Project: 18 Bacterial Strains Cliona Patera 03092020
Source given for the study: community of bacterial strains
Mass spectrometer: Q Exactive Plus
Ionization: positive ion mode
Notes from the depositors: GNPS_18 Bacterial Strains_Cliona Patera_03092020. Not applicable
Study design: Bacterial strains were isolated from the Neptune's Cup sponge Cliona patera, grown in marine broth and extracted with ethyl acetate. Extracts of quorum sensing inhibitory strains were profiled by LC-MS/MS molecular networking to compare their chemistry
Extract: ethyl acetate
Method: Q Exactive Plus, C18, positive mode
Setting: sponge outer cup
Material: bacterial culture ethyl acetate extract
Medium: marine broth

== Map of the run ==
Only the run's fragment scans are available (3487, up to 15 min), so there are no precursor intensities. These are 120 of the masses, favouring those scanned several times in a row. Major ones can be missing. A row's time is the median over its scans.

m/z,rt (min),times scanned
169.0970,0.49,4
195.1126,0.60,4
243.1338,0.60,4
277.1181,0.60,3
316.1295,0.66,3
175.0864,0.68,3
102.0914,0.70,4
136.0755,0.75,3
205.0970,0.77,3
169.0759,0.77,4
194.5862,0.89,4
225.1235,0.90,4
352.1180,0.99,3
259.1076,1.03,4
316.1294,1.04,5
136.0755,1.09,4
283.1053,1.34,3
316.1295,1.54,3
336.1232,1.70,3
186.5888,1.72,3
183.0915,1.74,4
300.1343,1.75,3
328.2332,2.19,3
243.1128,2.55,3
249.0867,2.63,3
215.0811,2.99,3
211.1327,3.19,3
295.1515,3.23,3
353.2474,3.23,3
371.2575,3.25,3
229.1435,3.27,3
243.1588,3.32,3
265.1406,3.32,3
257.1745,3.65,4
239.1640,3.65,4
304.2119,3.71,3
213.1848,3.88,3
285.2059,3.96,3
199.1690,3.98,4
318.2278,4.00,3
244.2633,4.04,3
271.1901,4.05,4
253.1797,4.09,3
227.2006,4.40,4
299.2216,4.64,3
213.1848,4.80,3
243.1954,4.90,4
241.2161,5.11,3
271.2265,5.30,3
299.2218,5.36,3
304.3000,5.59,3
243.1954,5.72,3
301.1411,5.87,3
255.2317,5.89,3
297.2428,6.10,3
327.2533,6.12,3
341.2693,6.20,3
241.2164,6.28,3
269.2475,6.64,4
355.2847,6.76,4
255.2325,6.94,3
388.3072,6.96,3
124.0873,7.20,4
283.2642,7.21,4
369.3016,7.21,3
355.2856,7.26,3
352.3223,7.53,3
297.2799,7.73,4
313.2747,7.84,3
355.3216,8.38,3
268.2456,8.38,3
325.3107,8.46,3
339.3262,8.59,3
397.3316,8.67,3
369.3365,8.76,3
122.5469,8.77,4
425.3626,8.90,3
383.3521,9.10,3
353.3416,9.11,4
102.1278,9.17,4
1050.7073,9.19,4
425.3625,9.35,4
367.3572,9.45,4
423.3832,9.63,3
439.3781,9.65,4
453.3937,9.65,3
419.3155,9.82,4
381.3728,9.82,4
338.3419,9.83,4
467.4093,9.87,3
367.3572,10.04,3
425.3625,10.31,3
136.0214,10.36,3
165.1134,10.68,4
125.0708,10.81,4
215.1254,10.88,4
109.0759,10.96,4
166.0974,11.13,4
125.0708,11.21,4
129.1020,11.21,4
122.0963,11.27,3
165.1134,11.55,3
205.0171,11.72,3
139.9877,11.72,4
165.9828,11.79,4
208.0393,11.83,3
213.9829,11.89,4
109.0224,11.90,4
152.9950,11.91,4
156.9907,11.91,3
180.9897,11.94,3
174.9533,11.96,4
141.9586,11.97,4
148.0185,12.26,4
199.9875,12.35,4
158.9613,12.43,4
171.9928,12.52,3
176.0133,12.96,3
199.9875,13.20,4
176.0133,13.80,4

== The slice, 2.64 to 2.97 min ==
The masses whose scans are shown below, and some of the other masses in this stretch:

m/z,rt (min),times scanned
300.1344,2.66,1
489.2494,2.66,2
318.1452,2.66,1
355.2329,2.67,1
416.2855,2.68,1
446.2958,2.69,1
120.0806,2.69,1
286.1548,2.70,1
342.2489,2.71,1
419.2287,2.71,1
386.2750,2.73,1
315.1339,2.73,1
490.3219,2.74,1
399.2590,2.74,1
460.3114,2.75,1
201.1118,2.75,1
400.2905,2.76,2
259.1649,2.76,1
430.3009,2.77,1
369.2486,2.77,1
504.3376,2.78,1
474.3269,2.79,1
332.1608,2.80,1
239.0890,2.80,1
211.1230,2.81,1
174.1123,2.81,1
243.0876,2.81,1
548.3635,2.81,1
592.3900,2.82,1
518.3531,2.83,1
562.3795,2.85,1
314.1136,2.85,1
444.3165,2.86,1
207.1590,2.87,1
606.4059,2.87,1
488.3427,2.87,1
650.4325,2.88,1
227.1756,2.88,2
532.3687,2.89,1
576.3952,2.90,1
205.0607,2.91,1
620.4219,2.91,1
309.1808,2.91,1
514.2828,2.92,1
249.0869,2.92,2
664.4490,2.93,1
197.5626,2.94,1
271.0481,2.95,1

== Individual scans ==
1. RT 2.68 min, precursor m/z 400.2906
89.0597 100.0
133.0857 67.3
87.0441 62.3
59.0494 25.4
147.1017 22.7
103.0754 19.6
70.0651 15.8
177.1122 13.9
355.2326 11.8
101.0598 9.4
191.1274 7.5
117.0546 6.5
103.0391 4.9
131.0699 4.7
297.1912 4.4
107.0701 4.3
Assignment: Tentative composition C18H42NO8+.
Peaks:
- 355.2326: C16H35O8+ loss of C2H7N
- 297.1912: C13H29O7+
- 191.1274: C9H19O4+
- 177.1122: C8H17O4+
- 147.1017: C7H15O3+
- 133.0857: C6H13O3+
- 131.0699: C6H11O3+
- 117.0546: C5H9O3+
- 107.0701: C4H11O3+
- 103.0754: C5H11O2+
- 103.0391: C4H7O3+
- 101.0598: C5H9O2+
- 89.0597: C4H9O2+
- 87.0441: C4H7O2+
- 59.0494: C3H7O+

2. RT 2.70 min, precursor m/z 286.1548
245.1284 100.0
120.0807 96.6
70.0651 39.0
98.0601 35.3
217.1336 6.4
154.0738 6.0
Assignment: Tentative composition C16H20N3O2+.
Peaks:
- 245.1284: C14H17N2O2+ loss of C2H3N
- 217.1336: C13H17N2O+ loss of C3H3NO
- 120.0807: C8H10N+
- 98.0601: C5H8NO+
- 70.0651: C4H8N+

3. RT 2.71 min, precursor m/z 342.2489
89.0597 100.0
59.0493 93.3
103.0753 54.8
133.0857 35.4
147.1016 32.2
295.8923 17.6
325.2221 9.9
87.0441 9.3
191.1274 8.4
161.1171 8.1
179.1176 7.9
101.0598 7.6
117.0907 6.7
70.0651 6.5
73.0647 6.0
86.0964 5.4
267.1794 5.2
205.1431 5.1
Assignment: C15H36NO7+; most likely C15H32O7 as [M+NH4]+. No structure assigned. Class: Organooxygen compounds.
Peaks:
- 325.2221: C15H33O7+ loss of NH3
- 267.1794: C12H27O6+ loss of C3H9NO
- 161.1171: C8H17O3+
- 147.1016: C7H15O3+
- 133.0857: C6H13O3+
- 117.0907: C6H13O2+
- 103.0753: C5H11O2+
- 101.0598: C5H9O2+
- 89.0597: C4H9O2+
- 87.0441: C4H7O2+
- 73.0647: C4H9O+
- 59.0493: C3H7O+
Chance of each structure for C15H32O7 [M+NH4]+:
- CCOCCOCCOCCOCCOCCOCCOC, p=0.11
- COCCOCCCOCCOCCOCCOCCOC (in silico), p=0.08
- OCCCOCCCOCCCOCCOCCOCCO (in silico), p=0.03
- none of these, p=0.78

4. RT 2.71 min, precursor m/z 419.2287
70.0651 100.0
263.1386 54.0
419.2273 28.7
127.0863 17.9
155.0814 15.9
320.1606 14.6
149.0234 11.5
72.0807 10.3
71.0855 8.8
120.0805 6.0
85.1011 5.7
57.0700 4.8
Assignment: Small ions: 155.0814 C7H11N2O2+, 127.0863 C6H11N2O+, 120.0805 C8H10N+, 85.1011 C6H13+, 72.0807 C4H10N+, 71.0855 C5H11+, 70.0651 C4H8N+. Commonly read as 70.0651 (proline immonium), though other structures fit. Candidate ion formulas, none certain: C21H31N4O5+, score 0.43. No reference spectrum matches.

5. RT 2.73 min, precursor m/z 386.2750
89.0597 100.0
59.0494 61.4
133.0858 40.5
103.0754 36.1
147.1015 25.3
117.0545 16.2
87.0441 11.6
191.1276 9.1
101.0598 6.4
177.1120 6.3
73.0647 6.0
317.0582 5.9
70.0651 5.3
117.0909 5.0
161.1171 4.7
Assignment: C17H40NO8+; most likely C17H36O8 as [M+NH4]+. No structure assigned. Class: Organooxygen compounds.
Peaks:
- 191.1276: C9H19O4+
- 177.1120: C8H17O4+
- 161.1171: C8H17O3+
- 147.1015: C7H15O3+
- 133.0858: C6H13O3+
- 117.0909: C6H13O2+
- 117.0545: C5H9O3+
- 103.0754: C5H11O2+
- 101.0598: C5H9O2+
- 89.0597: C4H9O2+
- 87.0441: C4H7O2+
- 73.0647: C4H9O+
- 59.0494: C3H7O+

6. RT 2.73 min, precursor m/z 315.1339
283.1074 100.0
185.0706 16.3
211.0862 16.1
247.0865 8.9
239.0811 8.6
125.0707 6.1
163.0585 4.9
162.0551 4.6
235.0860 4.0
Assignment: C17H19N2O4+; most likely C17H18N2O4 as [M+H]+. No structure assigned. Class: Harmala alkaloids.
Peaks:
- 283.1074: C16H15N2O3+ loss of CH4O
- 247.0865: C16H11N2O+
- 239.0811: C14H11N2O2+ loss of C3H8O2
- 235.0860: C15H11N2O+
- 211.0862: C13H11N2O+
- 185.0706: C11H9N2O+
- 162.0551: C9H8NO2+
- 125.0707: C6H9N2O+
Chance of each structure for C17H18N2O4 [M+H]+:
- COC(CC(=O)c1nccc2c1[nH]c1ccccc12)C(O)CO (in silico), p=0.18
- none of these, p=0.82

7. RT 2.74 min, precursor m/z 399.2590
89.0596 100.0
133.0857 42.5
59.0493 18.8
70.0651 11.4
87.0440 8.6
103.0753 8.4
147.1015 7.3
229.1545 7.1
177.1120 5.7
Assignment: Small ions: 147.1015 C7H15O3+, 133.0857 C6H13O3+, 103.0753 C5H11O2+, 89.0596 C4H9O2+, 87.0440 C4H7O2+, 70.0651 C4H8N+, 59.0493 C3H7O+. Commonly read as 133.0857 (polyethylene glycol unit), 89.0596 (polyethylene glycol unit), though other structures fit. Formula: undetermined. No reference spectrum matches.

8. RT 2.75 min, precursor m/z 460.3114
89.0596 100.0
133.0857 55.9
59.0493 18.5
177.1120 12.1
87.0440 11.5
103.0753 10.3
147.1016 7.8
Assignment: C20H46NO10+; most likely C20H42O10 as [M+NH4]+. No structure assigned. Class: Organooxygen compounds.
Peaks:
- 177.1120: C8H17O4+
- 147.1016: C7H15O3+
- 133.0857: C6H13O3+
- 103.0753: C5H11O2+
- 89.0596: C4H9O2+
- 87.0440: C4H7O2+
- 59.0493: C3H7O+
Chance of each structure for C20H42O10 [M+NH4]+:
- CC(O)COC(C)COCCOCCOCCOCCOCCOCCOCCO (in silico), p=0.09
- CC(CO)OCC(C)OCCOCCOCCOCCOCCOCCOCCO (in silico), p=0.06
- none of these, p=0.85

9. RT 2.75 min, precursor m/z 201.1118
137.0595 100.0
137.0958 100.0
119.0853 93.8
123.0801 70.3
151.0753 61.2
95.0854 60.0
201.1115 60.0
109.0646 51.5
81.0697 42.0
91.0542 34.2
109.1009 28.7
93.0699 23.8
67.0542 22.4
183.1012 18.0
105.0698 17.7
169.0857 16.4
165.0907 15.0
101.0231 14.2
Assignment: C10H17O4+; most likely C10H16O4 as [M+H]+. No structure assigned.
Peaks:
- 201.1115: precursor
- 183.1012: C10H15O3+ loss of H2O
- 169.0857: C9H13O3+ loss of CH4O
- 165.0907: C10H13O2+ loss of 2 H2O
- 151.0753: C9H11O2+
- 137.0958: C9H13O+ loss of CH2O2 + H2O
- 137.0595: C8H9O2+
- 123.0801: C8H11O+ loss of C2H6O3
- 119.0853: C9H11+
- 109.1009: C8H13+ loss of C2H4O4
- 109.0646: C7H9O+ loss of C3H8O3
- 105.0698: C8H9+
- 101.0231: C4H5O3+
- 95.0854: C7H11+
- 93.0699: C7H9+
- 91.0542: C7H7+
- 81.0697: C6H9+
- 67.0542: C5H7+

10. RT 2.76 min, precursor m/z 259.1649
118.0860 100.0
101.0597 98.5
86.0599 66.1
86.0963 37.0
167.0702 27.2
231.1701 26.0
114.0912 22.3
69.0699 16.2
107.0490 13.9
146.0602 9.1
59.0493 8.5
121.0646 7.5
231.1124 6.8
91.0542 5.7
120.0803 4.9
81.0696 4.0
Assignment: C12H23N2O4+; most likely C12H22N2O4 as [M+H]+. No structure assigned. Class: Carboxylic acids and derivatives.
Peaks:
- 231.1701: C11H23N2O3+ loss of CO
- 167.0702: C9H11O3+
- 146.0602: C9H8NO+
- 121.0646: C8H9O+
- 120.0803: C8H10N+
- 118.0860: C5H12NO2+
- 114.0912: C6H12NO+
- 107.0490: C7H7O+
- 101.0597: C5H9O2+
- 91.0542: C7H7+
- 86.0963: C5H12N+
- 86.0599: C4H8NO+
- 81.0696: C6H9+
- 69.0699: C5H9+
- 59.0493: C3H7O+

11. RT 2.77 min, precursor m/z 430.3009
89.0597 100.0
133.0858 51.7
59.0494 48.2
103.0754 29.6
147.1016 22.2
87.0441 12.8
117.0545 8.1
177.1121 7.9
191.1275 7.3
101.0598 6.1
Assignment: C19H44NO9+; most likely C19H40O9 as [M+NH4]+. No structure assigned. Class: Organooxygen compounds.
Peaks:
- 191.1275: C9H19O4+
- 177.1121: C8H17O4+
- 147.1016: C7H15O3+
- 133.0858: C6H13O3+
- 117.0545: C5H9O3+
- 103.0754: C5H11O2+
- 101.0598: C5H9O2+
- 89.0597: C4H9O2+
- 87.0441: C4H7O2+
- 59.0494: C3H7O+

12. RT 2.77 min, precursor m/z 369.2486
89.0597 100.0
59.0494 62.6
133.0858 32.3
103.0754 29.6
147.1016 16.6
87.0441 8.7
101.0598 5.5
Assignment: Elutes with scan 5, and together they fit one molecule, C17H36O8, as [M+NH4]+ there and [M+H]+ here. That would make the ion C17H37O8+.
Peaks:
- 147.1016: C7H15O3+
- 133.0858: C6H13O3+
- 103.0754: C5H11O2+
- 101.0598: C5H9O2+
- 89.0597: C4H9O2+
- 87.0441: C4H7O2+
- 59.0494: C3H7O+

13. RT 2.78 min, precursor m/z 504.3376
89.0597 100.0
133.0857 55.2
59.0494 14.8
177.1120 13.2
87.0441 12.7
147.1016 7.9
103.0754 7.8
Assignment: C22H50NO11+; most likely C22H46O11 as [M+NH4]+. No structure assigned. Class: Organooxygen compounds.
Peaks:
- 177.1120: C8H17O4+
- 147.1016: C7H15O3+
- 133.0857: C6H13O3+
- 103.0754: C5H11O2+
- 89.0597: C4H9O2+
- 87.0441: C4H7O2+
- 59.0494: C3H7O+
Chance of each structure for C22H46O11 [M+NH4]+:
- CC(O)COC(C)COCCOCCOCCOCCOCCOCCOCCOCCO (in silico), p=0.08
- COCCOCCOCCOCCOCCOCCOCCOCCOCCOCCOC, p=0.08
- COCCOCCOCCOCCOCCOCCOCCOCCOCCOCCCO, p=0.03
- none of these, p=0.81

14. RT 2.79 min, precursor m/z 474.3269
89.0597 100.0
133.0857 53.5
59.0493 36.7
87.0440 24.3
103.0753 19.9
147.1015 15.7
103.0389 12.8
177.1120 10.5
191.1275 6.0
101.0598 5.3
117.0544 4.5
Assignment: C21H48NO10+; most likely C21H44O10 as [M+NH4]+. No structure assigned. Class: Organooxygen compounds.
Peaks:
- 191.1275: C9H19O4+
- 177.1120: C8H17O4+
- 147.1015: C7H15O3+
- 133.0857: C6H13O3+
- 117.0544: C5H9O3+
- 103.0753: C5H11O2+
- 103.0389: C4H7O3+
- 101.0598: C5H9O2+
- 89.0597: C4H9O2+
- 87.0440: C4H7O2+
- 59.0493: C3H7O+
Chance of each structure for C21H44O10 [M+NH4]+:
- CCOCCOCCOCCOCCOCCOCCOCCOCCOCCOC, p=0.12
- none of these, p=0.88

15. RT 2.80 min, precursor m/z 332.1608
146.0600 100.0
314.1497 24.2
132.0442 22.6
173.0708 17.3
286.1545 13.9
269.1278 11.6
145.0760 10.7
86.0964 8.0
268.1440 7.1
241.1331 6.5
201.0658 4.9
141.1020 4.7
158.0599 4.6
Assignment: C17H22N3O4+; most likely C17H21N3O4 as [M+H]+. No structure assigned.
Peaks:
- 314.1497: C17H20N3O3+ loss of H2O
- 286.1545: C16H20N3O2+ loss of CH2O2
- 269.1278: C16H17N2O2+ loss of CH5NO2
- 268.1440: C16H18N3O+ loss of CH2O2 + H2O
- 241.1331: C15H17N2O+ loss of C2H5NO3
- 201.0658: C11H9N2O2+
- 173.0708: C10H9N2O+
- 158.0599: C10H8NO+
- 146.0600: C9H8NO+
- 145.0760: C9H9N2+
- 141.1020: C7H13N2O+
- 132.0442: C8H6NO+
- 86.0964: C5H12N+
Chance of each structure for C17H21N3O4 [M+H]+:
- CC(C)CC1NC(=O)C2CC3(O)c4ccccc4NC3ON2C1=O (in silico), p=0.06
- CC(C)CC1NC(=O)C2(O)CC3(O)c4ccccc4NC3N2C1=O (in silico), p=0.05
- none of these, p=0.89

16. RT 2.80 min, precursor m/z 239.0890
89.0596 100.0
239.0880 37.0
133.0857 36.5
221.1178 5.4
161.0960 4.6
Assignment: C10H16NaO5+; most likely C10H16O5 as [M+Na]+. No structure assigned.
Peaks:
- 239.0880: precursor
- 133.0857: C6H13O3+
- 89.0596: C4H9O2+

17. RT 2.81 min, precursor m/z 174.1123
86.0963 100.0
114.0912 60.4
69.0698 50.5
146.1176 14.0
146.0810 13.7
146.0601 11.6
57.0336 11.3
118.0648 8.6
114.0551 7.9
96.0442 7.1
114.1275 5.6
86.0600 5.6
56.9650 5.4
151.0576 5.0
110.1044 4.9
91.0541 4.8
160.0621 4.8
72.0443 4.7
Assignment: C8H16NO3+; most likely C8H15NO3 as [M+H]+. No structure assigned.
Peaks:
- 146.1176: C7H16NO2+ loss of CO
- 146.0810: C6H12NO3+ loss of C2H4
- 114.0912: C6H12NO+ loss of C2H4O2
- 114.0551: C5H8NO2+ loss of C3H8O
- 96.0442: C5H6NO+
- 91.0541: C7H7+
- 86.0963: C5H12N+ loss of C3H4O3
- 86.0600: C4H8NO+ loss of C4H8O2
- 72.0443: C3H6NO+
- 69.0698: C5H9+
- 57.0336: C3H5O+

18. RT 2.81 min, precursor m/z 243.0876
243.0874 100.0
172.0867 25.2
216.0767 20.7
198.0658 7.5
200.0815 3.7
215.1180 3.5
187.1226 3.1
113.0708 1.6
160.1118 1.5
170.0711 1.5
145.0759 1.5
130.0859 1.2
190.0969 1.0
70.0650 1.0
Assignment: Putatively lumichrome (C12H10N4O2, [M+H]+): Cc1cc2nc3nc(O)nc(O)c3nc2cc1C. Compound class: Organoheterocyclic compounds / Pteridines and derivatives.
Peaks:
- 243.0874: precursor
- 216.0767: C11H10N3O2+ loss of HCN
- 200.0815: C11H10N3O+ loss of HNCO
- 198.0658: C11H8N3O+ loss of CH3NO
- 172.0867: C10H10N3+ loss of C2HNO2
- 170.0711: C10H8N3+ loss of C2H3NO2
- 145.0759: C9H9N2+ loss of C3H2N2O2

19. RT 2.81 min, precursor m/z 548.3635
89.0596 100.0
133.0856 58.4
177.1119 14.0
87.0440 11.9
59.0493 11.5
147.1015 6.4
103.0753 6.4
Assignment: C24H54NO12+; most likely C24H50O12 as [M+NH4]+. No structure assigned.
Peaks:
- 177.1119: C8H17O4+
- 147.1015: C7H15O3+
- 133.0856: C6H13O3+
- 103.0753: C5H11O2+
- 89.0596: C4H9O2+
- 87.0440: C4H7O2+
- 59.0493: C3H7O+
Chance of each structure for C24H50O12 [M+NH4]+:
- CCOCCOCCOCCOCCOCCOCCOCCOCCOCCOCCOCCO (in silico), p=0.13
- none of these, p=0.87

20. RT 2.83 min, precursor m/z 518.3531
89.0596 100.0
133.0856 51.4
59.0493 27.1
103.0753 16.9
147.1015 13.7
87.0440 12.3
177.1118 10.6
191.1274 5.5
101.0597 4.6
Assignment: C23H52NO11+; most likely C23H48O11 as [M+NH4]+. No structure assigned. Class: Organooxygen compounds.
Peaks:
- 191.1274: C9H19O4+
- 177.1118: C8H17O4+
- 147.1015: C7H15O3+
- 133.0856: C6H13O3+
- 103.0753: C5H11O2+
- 101.0597: C5H9O2+
- 89.0596: C4H9O2+
- 87.0440: C4H7O2+
- 59.0493: C3H7O+

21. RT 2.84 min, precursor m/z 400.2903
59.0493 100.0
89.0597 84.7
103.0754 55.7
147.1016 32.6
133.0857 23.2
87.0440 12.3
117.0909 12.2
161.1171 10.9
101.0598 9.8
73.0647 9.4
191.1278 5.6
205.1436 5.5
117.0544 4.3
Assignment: C18H42NO8+; most likely C18H38O8 as [M+NH4]+. No structure assigned. Class: Organooxygen compounds.
Peaks:
- 205.1436: C10H21O4+
- 191.1278: C9H19O4+
- 161.1171: C8H17O3+
- 147.1016: C7H15O3+
- 133.0857: C6H13O3+
- 117.0909: C6H13O2+
- 117.0544: C5H9O3+
- 103.0754: C5H11O2+
- 101.0598: C5H9O2+
- 89.0597: C4H9O2+
- 87.0440: C4H7O2+
- 73.0647: C4H9O+
- 59.0493: C3H7O+

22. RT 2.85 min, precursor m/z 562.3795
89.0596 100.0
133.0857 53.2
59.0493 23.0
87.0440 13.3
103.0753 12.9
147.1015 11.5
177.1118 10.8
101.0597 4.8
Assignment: C25H56NO12+; most likely C25H52O12 as [M+NH4]+. No structure assigned. Class: Organooxygen compounds.
Peaks:
- 177.1118: C8H17O4+
- 147.1015: C7H15O3+
- 133.0857: C6H13O3+
- 103.0753: C5H11O2+
- 101.0597: C5H9O2+
- 89.0596: C4H9O2+
- 87.0440: C4H7O2+
- 59.0493: C3H7O+
Chance of each structure for C25H52O12 [M+NH4]+:
- CC(C)OCCOCCOCCOCCOCCOCCOCCOCCOCCOCCOCCO, p=0.06
- CCOCCOCCOCCOCCOCCOCCOCCOCCOCCOCCOCCOC, p=0.05
- CC(COCCOCCOCCOCCOCCO)OCC(C)OCC(C)OCCOCCOCCO (in silico), p=0.04
- none of these, p=0.85

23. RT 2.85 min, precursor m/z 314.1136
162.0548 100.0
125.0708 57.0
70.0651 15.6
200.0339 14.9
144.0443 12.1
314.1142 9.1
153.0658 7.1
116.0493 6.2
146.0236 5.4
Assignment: C16H16N3O4+; most likely C16H15N3O4 as [M+H]+. No structure assigned.
Peaks:
- 314.1142: precursor
- 200.0339: C11H6NO3+
- 162.0548: C9H8NO2+
- 153.0658: C7H9N2O2+
- 144.0443: C9H6NO+
- 125.0708: C6H9N2O+
- 116.0493: C8H6N+
- 70.0651: C4H8N+

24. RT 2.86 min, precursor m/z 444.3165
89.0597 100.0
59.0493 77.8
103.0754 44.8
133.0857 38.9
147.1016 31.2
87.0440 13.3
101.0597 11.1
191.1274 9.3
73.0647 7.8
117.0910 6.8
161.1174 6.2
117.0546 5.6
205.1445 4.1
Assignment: C20H46NO9+; most likely C20H42O9 as [M+NH4]+. No structure assigned. Class: Organooxygen compounds.
Peaks:
- 191.1274: C9H19O4+
- 161.1174: C8H17O3+
- 147.1016: C7H15O3+
- 133.0857: C6H13O3+
- 117.0910: C6H13O2+
- 117.0546: C5H9O3+
- 103.0754: C5H11O2+
- 101.0597: C5H9O2+
- 89.0597: C4H9O2+
- 87.0440: C4H7O2+
- 73.0647: C4H9O+
- 59.0493: C3H7O+

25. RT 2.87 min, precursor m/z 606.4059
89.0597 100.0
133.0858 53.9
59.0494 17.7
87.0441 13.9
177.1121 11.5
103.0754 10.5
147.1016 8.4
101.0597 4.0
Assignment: C27H60NO13+; most likely C27H56O13 as [M+NH4]+. No structure assigned. Class: Organooxygen compounds.
Peaks:
- 177.1121: C8H17O4+
- 147.1016: C7H15O3+
- 133.0858: C6H13O3+
- 103.0754: C5H11O2+
- 101.0597: C5H9O2+
- 89.0597: C4H9O2+
- 87.0441: C4H7O2+
- 59.0494: C3H7O+

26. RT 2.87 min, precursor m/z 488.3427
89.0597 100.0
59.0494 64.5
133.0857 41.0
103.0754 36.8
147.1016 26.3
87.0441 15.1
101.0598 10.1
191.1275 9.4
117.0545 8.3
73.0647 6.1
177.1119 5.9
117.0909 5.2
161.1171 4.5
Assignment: C22H50NO10+; most likely C22H46O10 as [M+NH4]+. No structure assigned.
Peaks:
- 191.1275: C9H19O4+
- 177.1119: C8H17O4+
- 161.1171: C8H17O3+
- 147.1016: C7H15O3+
- 133.0857: C6H13O3+
- 117.0909: C6H13O2+
- 117.0545: C5H9O3+
- 103.0754: C5H11O2+
- 101.0598: C5H9O2+
- 89.0597: C4H9O2+
- 87.0441: C4H7O2+
- 73.0647: C4H9O+
- 59.0494: C3H7O+
Chance of each structure for C22H46O10 [M+NH4]+:
- CCCOCCOCCOCCOCCOCCOCCOCCOCCOCCOC, p=0.28
- COCCOCCOCCOCCOCCOCCOCCOCCOCCOC(C)C, p=0.11
- none of these, p=0.61

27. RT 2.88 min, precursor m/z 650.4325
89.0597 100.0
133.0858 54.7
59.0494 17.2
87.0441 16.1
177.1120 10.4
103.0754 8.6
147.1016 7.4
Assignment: C29H64NO14+; most likely C29H60O14 as [M+NH4]+. No structure assigned. Class: Organooxygen compounds.
Peaks:
- 177.1120: C8H17O4+
- 147.1016: C7H15O3+
- 133.0858: C6H13O3+
- 103.0754: C5H11O2+
- 89.0597: C4H9O2+
- 87.0441: C4H7O2+
- 59.0494: C3H7O+

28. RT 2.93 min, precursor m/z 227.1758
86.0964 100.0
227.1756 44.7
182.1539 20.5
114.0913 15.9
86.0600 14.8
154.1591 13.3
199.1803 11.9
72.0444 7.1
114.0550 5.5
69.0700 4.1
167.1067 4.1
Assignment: Ion formula C12H23N2O2+; adduct and structure open. Class: Carboxylic acids and derivatives.
Peaks:
- 227.1756: precursor
- 199.1803: C11H23N2O+ loss of CO
- 182.1539: C11H20NO+ loss of CH3NO
- 167.1067: C10H15O2+ loss of C2H8N2
- 154.1591: C10H20N+ loss of C2H3NO2
- 114.0913: C6H12NO+
- 114.0550: C5H8NO2+
- 86.0964: C5H12N+
- 86.0600: C4H8NO+
- 72.0444: C3H6NO+
- 69.0700: C5H9+

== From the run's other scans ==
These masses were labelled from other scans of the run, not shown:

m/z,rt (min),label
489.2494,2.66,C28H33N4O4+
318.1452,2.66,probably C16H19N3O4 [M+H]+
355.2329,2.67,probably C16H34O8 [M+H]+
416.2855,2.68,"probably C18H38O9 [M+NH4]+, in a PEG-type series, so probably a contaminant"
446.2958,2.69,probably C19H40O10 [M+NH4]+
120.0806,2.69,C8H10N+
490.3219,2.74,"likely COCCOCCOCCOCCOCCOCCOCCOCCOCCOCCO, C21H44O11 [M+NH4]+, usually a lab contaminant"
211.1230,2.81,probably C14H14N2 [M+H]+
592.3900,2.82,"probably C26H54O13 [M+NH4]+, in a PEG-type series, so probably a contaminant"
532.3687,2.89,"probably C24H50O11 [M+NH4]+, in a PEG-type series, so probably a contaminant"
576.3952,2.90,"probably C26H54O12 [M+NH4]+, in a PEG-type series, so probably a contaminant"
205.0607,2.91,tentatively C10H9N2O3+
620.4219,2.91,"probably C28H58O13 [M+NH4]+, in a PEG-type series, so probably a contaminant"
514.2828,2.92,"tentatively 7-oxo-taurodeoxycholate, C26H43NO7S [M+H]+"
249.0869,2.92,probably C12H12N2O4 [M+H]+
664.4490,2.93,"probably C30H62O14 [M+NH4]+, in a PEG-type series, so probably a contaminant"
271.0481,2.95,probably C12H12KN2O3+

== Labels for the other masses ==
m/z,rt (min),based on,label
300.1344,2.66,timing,probably [M+H-H2O]+ of the molecule that gives 318.1452 (C16H19N3O4)
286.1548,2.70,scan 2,tentatively C16H20N3O2+
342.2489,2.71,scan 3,"probably C15H32O7 [M+NH4]+, in a PEG-type series, so probably a contaminant"
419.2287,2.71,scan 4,unknown
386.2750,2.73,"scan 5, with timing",probably [M+NH4]+ of the molecule that gives 369.2486 (C17H36O8)
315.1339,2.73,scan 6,probably C17H18N2O4 [M+H]+
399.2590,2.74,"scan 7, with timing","probably [M+H]+ of the molecule that gives 416.2855 (C18H38O9), in a PEG-type series, so probably a contaminant"
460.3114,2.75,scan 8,"probably C20H42O10 [M+NH4]+, in a PEG-type series, so probably a contaminant"
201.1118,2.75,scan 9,probably C10H16O4 [M+H]+
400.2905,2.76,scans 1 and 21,"probably C18H38O8 [M+NH4]+, in a PEG-type series, so probably a contaminant"
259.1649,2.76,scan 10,probably C12H22N2O4 [M+H]+
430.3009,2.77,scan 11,"probably C19H40O9 [M+NH4]+, in a PEG-type series, so probably a contaminant"
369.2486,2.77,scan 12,probably C17H36O8 [M+H]+
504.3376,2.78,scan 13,"probably C22H46O11 [M+NH4]+, in a PEG-type series, so probably a contaminant"
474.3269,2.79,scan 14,"probably C21H44O10 [M+NH4]+, in a PEG-type series, so probably a contaminant"
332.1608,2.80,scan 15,probably C17H21N3O4 [M+H]+
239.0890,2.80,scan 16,probably C10H16O5 [M+Na]+
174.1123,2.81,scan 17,probably C8H15NO3 [M+H]+
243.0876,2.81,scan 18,"putatively lumichrome, C12H10N4O2 [M+H]+"
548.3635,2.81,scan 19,"probably C24H50O12 [M+NH4]+, in a PEG-type series, so probably a contaminant"
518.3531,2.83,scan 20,"probably C23H48O11 [M+NH4]+, in a PEG-type series, so probably a contaminant"
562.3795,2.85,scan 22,"probably C25H52O12 [M+NH4]+, in a PEG-type series, so probably a contaminant"
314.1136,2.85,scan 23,probably C16H15N3O4 [M+H]+
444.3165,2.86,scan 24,"probably C20H42O9 [M+NH4]+, in a PEG-type series, so probably a contaminant"
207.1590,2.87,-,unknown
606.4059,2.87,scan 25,"probably C27H56O13 [M+NH4]+, in a PEG-type series, so probably a contaminant"
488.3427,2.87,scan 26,"probably C22H46O10 [M+NH4]+, in a PEG-type series, so probably a contaminant"
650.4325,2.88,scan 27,"probably C29H60O14 [M+NH4]+, in a PEG-type series, so probably a contaminant"
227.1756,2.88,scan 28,C12H23N2O2+
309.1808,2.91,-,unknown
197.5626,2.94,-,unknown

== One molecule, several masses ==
- At 2.66 min, 2 masses probably come from one molecule, C16H19N3O4: 318.1452 [M+H]+ and 300.1344 [M+H-H2O]+.
- At 2.68 min, 2 masses probably come from one molecule, C18H38O9, in a PEG-type series, so probably a contaminant: 416.2855 [M+NH4]+ and 399.2590 [M+H]+.
- At 2.77 min, 2 masses probably come from one molecule, C17H36O8: 369.2486 [M+H]+ and 386.2750 [M+NH4]+.